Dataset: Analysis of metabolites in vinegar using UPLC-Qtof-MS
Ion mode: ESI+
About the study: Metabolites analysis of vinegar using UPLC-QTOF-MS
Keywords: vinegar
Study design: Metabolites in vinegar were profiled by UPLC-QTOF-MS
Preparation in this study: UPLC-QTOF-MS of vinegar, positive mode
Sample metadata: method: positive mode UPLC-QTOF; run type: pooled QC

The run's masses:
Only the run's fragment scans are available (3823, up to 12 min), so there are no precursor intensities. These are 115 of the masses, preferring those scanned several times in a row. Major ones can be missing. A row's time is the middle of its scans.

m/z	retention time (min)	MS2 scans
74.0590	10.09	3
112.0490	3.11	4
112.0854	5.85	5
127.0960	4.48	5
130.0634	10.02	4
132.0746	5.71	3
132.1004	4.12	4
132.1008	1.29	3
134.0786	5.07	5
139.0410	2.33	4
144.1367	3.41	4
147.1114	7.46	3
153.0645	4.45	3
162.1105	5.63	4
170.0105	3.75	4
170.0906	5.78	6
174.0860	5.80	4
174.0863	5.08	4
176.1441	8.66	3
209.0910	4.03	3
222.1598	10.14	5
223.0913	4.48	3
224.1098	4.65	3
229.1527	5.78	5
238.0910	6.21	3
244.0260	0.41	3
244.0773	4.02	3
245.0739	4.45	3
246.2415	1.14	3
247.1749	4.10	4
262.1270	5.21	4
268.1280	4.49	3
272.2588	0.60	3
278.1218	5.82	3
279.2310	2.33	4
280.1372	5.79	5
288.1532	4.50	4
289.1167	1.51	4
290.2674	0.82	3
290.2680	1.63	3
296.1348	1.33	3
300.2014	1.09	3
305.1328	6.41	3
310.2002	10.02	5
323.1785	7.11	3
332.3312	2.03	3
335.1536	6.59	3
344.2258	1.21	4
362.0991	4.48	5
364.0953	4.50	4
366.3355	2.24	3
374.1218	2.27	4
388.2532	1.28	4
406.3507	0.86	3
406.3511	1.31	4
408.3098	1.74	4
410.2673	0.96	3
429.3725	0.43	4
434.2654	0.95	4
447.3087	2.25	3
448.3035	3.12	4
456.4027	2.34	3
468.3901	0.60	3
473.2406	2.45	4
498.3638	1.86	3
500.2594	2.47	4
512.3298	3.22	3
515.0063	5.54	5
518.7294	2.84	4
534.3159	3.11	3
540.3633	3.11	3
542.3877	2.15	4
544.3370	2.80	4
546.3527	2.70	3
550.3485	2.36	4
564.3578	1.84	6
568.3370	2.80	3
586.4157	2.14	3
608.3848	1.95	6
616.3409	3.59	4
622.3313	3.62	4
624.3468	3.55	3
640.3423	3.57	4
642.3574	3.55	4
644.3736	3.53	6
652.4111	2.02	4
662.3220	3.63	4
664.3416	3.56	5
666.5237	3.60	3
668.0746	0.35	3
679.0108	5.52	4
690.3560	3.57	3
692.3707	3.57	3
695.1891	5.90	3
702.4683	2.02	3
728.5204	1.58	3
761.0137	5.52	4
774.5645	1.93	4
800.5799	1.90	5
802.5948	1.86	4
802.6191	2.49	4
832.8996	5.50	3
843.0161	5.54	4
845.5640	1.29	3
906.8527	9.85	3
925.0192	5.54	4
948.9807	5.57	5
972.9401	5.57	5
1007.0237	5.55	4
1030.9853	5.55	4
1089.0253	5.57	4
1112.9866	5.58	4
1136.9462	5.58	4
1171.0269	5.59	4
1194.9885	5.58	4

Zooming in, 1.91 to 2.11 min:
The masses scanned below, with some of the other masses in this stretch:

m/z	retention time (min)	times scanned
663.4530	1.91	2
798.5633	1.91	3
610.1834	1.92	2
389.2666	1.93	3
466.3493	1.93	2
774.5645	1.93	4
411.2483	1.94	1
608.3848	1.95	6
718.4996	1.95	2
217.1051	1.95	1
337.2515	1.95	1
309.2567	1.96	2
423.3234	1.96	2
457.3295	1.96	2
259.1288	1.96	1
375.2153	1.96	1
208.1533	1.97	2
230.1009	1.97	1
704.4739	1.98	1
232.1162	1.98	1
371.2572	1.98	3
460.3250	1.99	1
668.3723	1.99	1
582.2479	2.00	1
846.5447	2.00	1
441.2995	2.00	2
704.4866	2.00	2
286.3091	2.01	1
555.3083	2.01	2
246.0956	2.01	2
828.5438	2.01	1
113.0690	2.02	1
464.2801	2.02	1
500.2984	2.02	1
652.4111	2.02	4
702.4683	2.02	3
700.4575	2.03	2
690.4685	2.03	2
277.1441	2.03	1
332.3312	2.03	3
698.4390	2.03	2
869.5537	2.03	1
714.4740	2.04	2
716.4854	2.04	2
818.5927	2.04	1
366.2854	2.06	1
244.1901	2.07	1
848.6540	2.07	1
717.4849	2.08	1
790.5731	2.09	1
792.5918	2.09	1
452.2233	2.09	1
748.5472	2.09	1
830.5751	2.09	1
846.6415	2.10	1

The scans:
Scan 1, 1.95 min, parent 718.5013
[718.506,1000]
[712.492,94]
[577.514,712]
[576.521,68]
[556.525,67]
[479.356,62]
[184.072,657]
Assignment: Tentatively the lipid PS 32:0 (C38H74NO10P, [M+H-H2O]+).
Annotated peaks: 184.072: C5H15NO4P+; 556.525: C34H70NO4+; 577.514: C37H69O4+

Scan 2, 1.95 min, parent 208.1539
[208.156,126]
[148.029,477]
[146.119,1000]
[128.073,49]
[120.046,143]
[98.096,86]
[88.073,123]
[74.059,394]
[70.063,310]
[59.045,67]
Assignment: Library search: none. No formula scored well. Fragments with one fitting formula: 74.059 C3H8NO+.

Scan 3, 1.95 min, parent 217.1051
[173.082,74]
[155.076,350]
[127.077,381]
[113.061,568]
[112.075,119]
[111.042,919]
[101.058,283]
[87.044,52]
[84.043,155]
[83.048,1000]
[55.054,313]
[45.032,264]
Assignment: Best ion formula, uncertain: C10H17O5+.
Structure candidates for C10H16O5 [M+H]+, most likely first: Lactone G (AA-DEG), O=C1CCCCC(=O)OCCOCCO1, p=13%; other, p=87%
Annotated peaks: 45.032: C2H5O+; 55.054: C4H7+; 83.048: C5H7O+; 87.044: C4H7O2+; 101.058: C5H9O2+; 111.042: C6H7O2+; 113.061: C6H9O2+; 173.082: C8H13O4+

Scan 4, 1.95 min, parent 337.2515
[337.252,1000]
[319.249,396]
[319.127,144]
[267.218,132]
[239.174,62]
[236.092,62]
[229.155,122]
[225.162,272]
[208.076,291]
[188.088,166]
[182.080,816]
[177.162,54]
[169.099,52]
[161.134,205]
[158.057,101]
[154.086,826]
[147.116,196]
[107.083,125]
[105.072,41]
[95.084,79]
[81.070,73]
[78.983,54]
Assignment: The ion is C24H33O+. Another ion of the same compound would help confirm this. Much of the strong signal is not assigned to this ion.

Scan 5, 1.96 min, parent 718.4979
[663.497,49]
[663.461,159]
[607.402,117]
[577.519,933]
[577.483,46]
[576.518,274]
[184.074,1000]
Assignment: Tentatively the lipid PS 32:0 (C38H74NO10P, [M+H-H2O]+).
Annotated peaks: 577.483: C36H65O5+; 577.519: C37H69O4+; 607.402: C35H60O6P+; 663.461: C35H68O9P+; 663.497: C36H72O8P+

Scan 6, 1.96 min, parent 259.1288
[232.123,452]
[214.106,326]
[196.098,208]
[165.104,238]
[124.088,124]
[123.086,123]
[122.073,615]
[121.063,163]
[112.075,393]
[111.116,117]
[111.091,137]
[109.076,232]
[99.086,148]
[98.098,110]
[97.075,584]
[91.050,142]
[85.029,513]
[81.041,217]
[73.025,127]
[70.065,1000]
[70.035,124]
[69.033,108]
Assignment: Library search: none. No formula scored well. Losses from the precursor: CH3NO to 214.106. Fragments with one fitting formula: 111.116 C8H15+, 98.098 C6H12N+, 85.029 C4H5O2+, 70.065 C4H8N+.

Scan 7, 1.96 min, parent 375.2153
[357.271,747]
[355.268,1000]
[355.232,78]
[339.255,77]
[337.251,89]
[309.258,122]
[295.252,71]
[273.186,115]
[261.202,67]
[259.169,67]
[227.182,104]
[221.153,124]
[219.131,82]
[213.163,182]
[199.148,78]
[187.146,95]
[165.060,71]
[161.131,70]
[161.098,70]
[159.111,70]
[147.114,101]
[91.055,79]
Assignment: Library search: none. No formula scored well. Losses from the precursor: C6H10O5 to 213.163.

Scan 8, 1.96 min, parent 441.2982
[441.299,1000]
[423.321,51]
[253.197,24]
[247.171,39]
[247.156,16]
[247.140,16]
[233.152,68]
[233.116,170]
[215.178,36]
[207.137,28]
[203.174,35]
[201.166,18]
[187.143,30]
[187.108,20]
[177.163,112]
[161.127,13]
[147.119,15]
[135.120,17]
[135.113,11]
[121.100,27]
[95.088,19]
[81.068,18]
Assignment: Best ion formula, uncertain: C28H41O4+.
Annotated peaks: 81.068: C6H9+; 121.100: C9H13+; 177.163: C13H21+; 207.137: C13H19O2+; 215.178: C16H23+; 233.116: C14H17O3+; 233.152: C15H21O2+; 441.299: C28H41O4+ precursor

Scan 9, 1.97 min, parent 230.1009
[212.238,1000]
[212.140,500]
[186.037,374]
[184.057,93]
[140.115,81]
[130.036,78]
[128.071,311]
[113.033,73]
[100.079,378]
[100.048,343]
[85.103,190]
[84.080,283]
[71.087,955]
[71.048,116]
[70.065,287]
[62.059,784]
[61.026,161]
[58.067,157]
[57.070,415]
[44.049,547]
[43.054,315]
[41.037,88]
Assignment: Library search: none. No formula scored well. Fragments with one fitting formula: 84.080 C5H10N+, 71.087 C5H11+, 70.065 C4H8N+, 62.059 C2H8NO+, 61.026 C2H5O2+, 57.070 C4H9+, 44.049 C2H6N+, 43.054 C3H7+, 41.037 C3H5+.

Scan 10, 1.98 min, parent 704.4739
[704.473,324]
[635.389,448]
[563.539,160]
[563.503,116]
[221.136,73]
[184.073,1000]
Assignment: Tentatively the lipid PS O-31:3 (C37H68NO9P, [M+H]+). The selected precursor is its M+2 isotope peak.

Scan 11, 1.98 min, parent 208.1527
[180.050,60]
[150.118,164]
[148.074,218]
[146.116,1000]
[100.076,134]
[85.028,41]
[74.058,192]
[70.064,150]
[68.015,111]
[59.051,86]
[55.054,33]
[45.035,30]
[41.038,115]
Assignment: Best ion formula, uncertain: C9H22NO4+. This spectrum alone may not be enough to confirm it.
Structure candidates for C9H21NO4 [M+H]+, most likely first: 2-hydroxy-N,N-bis(2-hydroxypropyl)propan-1-amine oxide, CC(O)C[N+]([O-])(CC(C)O)CC(C)O (in silico), p=11%; 3-[bis(2-hydroxypropyl)amino]propane-1,2-diol, CC(O)CN(CC(C)O)CC(O)CO (in silico), p=3%; other, p=86%
Annotated peaks: 41.038: C3H5+; 70.064: C4H8N+; 74.058: C3H8NO+; 85.028: C4H5O2+; 100.076: C5H10NO+; 146.116: C7H16NO2+

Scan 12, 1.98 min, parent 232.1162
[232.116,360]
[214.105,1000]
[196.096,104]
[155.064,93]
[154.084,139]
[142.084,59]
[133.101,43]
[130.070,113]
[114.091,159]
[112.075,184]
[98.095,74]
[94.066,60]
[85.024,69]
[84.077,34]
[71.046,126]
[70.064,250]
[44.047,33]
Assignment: Best ion formula, uncertain: C10H18NO5+.
Annotated peaks: 70.064: C4H8N+; 94.066: C6H8N+; 98.095: C6H12N+; 112.075: C6H10NO+; 114.091: C6H12NO+; 142.084: C7H12NO2+; 154.084: C8H12NO2+; 196.096: C10H14NO3+; 214.105: C10H16NO4+; 232.116: C10H18NO5+ precursor

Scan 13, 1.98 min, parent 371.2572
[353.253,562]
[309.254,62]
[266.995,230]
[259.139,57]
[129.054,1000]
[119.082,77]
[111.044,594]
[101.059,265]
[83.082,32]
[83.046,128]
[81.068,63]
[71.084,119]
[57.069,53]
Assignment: Best ion formula, uncertain: C24H35O3+. Another ion of the same compound would help confirm this.
Annotated peaks: 57.069: C4H9+; 71.084: C5H11+; 81.068: C6H9+; 101.059: C5H9O2+; 111.044: C6H7O2+; 129.054: C6H9O3+; 309.254: C23H33+

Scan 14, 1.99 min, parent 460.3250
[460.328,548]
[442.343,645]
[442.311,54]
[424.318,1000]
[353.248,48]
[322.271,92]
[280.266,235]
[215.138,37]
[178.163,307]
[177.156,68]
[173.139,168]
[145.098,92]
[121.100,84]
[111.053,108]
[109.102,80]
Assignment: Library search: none. No formula scored well. Losses from the precursor: C6H12O6 to 280.266. Fragments with one fitting formula: 109.102 C8H13+.

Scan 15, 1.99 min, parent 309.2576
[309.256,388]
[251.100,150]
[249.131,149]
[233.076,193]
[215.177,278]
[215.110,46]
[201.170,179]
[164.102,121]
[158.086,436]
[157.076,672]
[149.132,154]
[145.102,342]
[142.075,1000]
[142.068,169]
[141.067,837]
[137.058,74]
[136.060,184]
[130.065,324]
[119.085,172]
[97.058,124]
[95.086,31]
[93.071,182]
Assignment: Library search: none. No formula scored well. Fragments with one fitting formula: 149.132 C11H17+, 93.071 C7H9+.

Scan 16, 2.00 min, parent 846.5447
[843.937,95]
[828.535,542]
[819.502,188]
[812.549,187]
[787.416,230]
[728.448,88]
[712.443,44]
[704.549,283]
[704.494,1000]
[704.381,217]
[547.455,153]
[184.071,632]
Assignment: Best ion formula, uncertain: C44H81NO12P+.
Structure candidates for C44H80NO12P [M+H]+, most likely first: CCCCCCCCCCCCCCCC(=O)OCC(COP(=O)([O-])OCC[N+](C)(C)C)OC(=O)CCCC=CCC1C2CC(OO2)C1C=CC(CCCCC)OO, p=13%; CCC=CCC(O)C=CC1OC(O)CC(O)C1CC=CCCCC(=O)OC(COC(=O)CCCCCCCCCCCCCCC)COP(=O)([O-])OCC[N+](C)(C)C, p=6%; other, p=81%
Annotated peaks: 184.071: C5H15NO4P+; 704.381: C34H59NO12P+; 828.535: C44H79NO11P+

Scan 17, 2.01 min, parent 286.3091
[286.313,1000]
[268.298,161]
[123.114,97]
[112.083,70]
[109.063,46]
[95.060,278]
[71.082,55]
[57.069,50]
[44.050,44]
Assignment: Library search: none. No formula scored well. Losses from the precursor: H2O to 268.298. Fragments with one fitting formula: 57.069 C4H9+, 44.050 C2H6N+.

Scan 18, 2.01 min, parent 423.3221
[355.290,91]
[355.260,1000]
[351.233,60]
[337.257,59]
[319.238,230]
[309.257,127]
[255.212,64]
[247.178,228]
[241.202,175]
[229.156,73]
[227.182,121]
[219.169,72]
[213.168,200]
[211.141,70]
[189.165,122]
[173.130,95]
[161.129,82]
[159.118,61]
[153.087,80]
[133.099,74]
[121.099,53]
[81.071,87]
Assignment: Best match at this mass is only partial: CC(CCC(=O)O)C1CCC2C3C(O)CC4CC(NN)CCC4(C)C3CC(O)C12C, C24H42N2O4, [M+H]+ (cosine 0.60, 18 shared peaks). No formula scored well. Losses from the precursor: C5H8 to 355.260. Fragments with one fitting formula: 81.071 C6H9+.

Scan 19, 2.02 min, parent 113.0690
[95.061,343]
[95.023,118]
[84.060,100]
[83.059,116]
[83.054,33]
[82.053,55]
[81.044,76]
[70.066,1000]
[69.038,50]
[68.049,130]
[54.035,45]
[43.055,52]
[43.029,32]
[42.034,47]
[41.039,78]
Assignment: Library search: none. Formula candidates: C5H9N2O+ 0.84. Top candidate: [M+H]+ of C5H8N2O. If C5H9N2O+: assigned ions: 95.061 C5H7N2+, 83.059 C4H7N2+, 81.044 C4H5N2+, 70.066 C4H8N+, 68.049 C4H6N+, 54.035 C3H4N+, 43.055 C3H7+, 42.034 C2H4N+, 41.039 C3H5+. Losses from the precursor: CH2O to 83.059.

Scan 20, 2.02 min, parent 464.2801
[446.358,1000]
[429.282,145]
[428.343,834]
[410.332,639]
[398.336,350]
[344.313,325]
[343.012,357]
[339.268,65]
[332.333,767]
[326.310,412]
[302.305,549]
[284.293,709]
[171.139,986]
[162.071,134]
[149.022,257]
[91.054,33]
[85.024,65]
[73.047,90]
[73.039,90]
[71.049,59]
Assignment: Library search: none. No formula scored well. Fragments with one fitting formula: 171.139 C10H19O2+, 73.039 C2H5N2O+.

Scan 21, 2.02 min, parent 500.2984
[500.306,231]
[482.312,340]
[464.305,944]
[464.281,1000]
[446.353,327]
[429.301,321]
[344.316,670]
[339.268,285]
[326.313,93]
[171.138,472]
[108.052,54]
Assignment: Tentatively Taurodeoxycholic acid, CC(CCC(=O)NCCS(=O)(=O)O)C1CCC2C3CCC4CC(O)CCC4(C)C3CC(O)C12C or a related isomer (C26H45NO6S, [M+H]+).
Structure candidates for C26H45NO6S [M+H]+, most likely first: Taurodeoxycholic acid, CC(CCC(=O)NCCS(=O)(=O)O)C1CCC2C3CCC4CC(O)CCC4(C)C3CC(O)C12C, p=33%; other, p=67%
Annotated peaks: 171.138: C10H19O2+; 344.316: C20H42NO3+; 429.301: C24H45O4S+; 464.281: C26H42NO4S+; 500.306: C26H46NO6S+ precursor

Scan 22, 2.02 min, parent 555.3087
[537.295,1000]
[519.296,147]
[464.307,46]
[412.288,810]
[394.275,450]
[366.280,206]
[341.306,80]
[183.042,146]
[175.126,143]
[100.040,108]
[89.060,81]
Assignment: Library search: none. No formula scored well. Losses from the precursor: H2O to 537.295. Fragments with one fitting formula: 100.040 C4H6NO2+, 89.060 C4H9O2+.

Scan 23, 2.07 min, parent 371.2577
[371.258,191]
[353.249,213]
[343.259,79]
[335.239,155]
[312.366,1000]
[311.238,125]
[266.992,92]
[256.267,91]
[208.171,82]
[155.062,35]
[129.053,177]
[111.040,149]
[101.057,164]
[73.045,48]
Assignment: Best ion formula, uncertain: C24H35O3+. Another ion of the same compound would help confirm this.

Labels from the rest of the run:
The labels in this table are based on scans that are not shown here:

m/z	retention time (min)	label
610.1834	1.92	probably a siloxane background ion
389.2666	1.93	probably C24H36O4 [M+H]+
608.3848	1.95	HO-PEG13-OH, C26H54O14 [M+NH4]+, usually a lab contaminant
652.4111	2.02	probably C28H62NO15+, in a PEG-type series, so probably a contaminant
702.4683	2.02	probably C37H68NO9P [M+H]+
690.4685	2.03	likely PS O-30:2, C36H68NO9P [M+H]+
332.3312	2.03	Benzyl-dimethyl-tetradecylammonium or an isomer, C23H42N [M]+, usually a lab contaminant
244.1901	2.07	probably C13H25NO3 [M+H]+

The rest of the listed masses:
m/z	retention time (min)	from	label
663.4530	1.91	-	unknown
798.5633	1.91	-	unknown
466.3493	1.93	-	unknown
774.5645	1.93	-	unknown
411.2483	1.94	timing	probably [M+Na]+ of the molecule that gives 389.2666 (C24H36O4)
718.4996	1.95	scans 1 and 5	tentatively PS 32:0, C38H74NO10P [M+H-H2O]+
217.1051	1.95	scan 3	tentatively C10H17O5+
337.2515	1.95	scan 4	probably C24H33O+ (the spectrum may be mixed)
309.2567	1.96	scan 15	unknown
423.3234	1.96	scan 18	unknown
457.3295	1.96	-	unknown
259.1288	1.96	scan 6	unknown
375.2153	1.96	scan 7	unknown
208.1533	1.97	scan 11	tentatively C9H22NO4+
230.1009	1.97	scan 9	unknown
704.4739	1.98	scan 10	perhaps an isotope peak of C37H69NO9P+
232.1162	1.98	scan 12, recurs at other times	tentatively C10H18NO5+ (perhaps background, or a peak's tail)
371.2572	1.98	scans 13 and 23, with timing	probably [M+H-H2O]+ of the molecule that gives 389.2666 (C24H36O4)
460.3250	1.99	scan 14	unknown
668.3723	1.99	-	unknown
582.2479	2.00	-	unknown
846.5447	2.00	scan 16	tentatively C44H81NO12P+
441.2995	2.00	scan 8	tentatively C28H41O4+
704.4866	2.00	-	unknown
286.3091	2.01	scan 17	unknown
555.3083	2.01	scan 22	unknown
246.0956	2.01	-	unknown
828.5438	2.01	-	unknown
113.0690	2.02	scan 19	unknown
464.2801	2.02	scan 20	unknown
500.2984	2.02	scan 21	tentatively Taurodeoxycholic acid or an isomer, C26H45NO6S [M+H]+
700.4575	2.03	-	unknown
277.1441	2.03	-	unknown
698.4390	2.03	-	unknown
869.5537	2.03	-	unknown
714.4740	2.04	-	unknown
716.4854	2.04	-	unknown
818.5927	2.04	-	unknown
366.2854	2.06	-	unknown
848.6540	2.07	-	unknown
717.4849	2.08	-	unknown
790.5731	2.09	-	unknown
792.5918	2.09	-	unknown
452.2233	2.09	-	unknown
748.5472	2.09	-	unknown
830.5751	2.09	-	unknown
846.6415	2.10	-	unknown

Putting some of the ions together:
- At 1.93 min, 3 masses probably come from one molecule, C24H36O4: 389.2666 [M+H]+, 411.2483 [M+Na]+ and 371.2572 [M+H-H2O]+.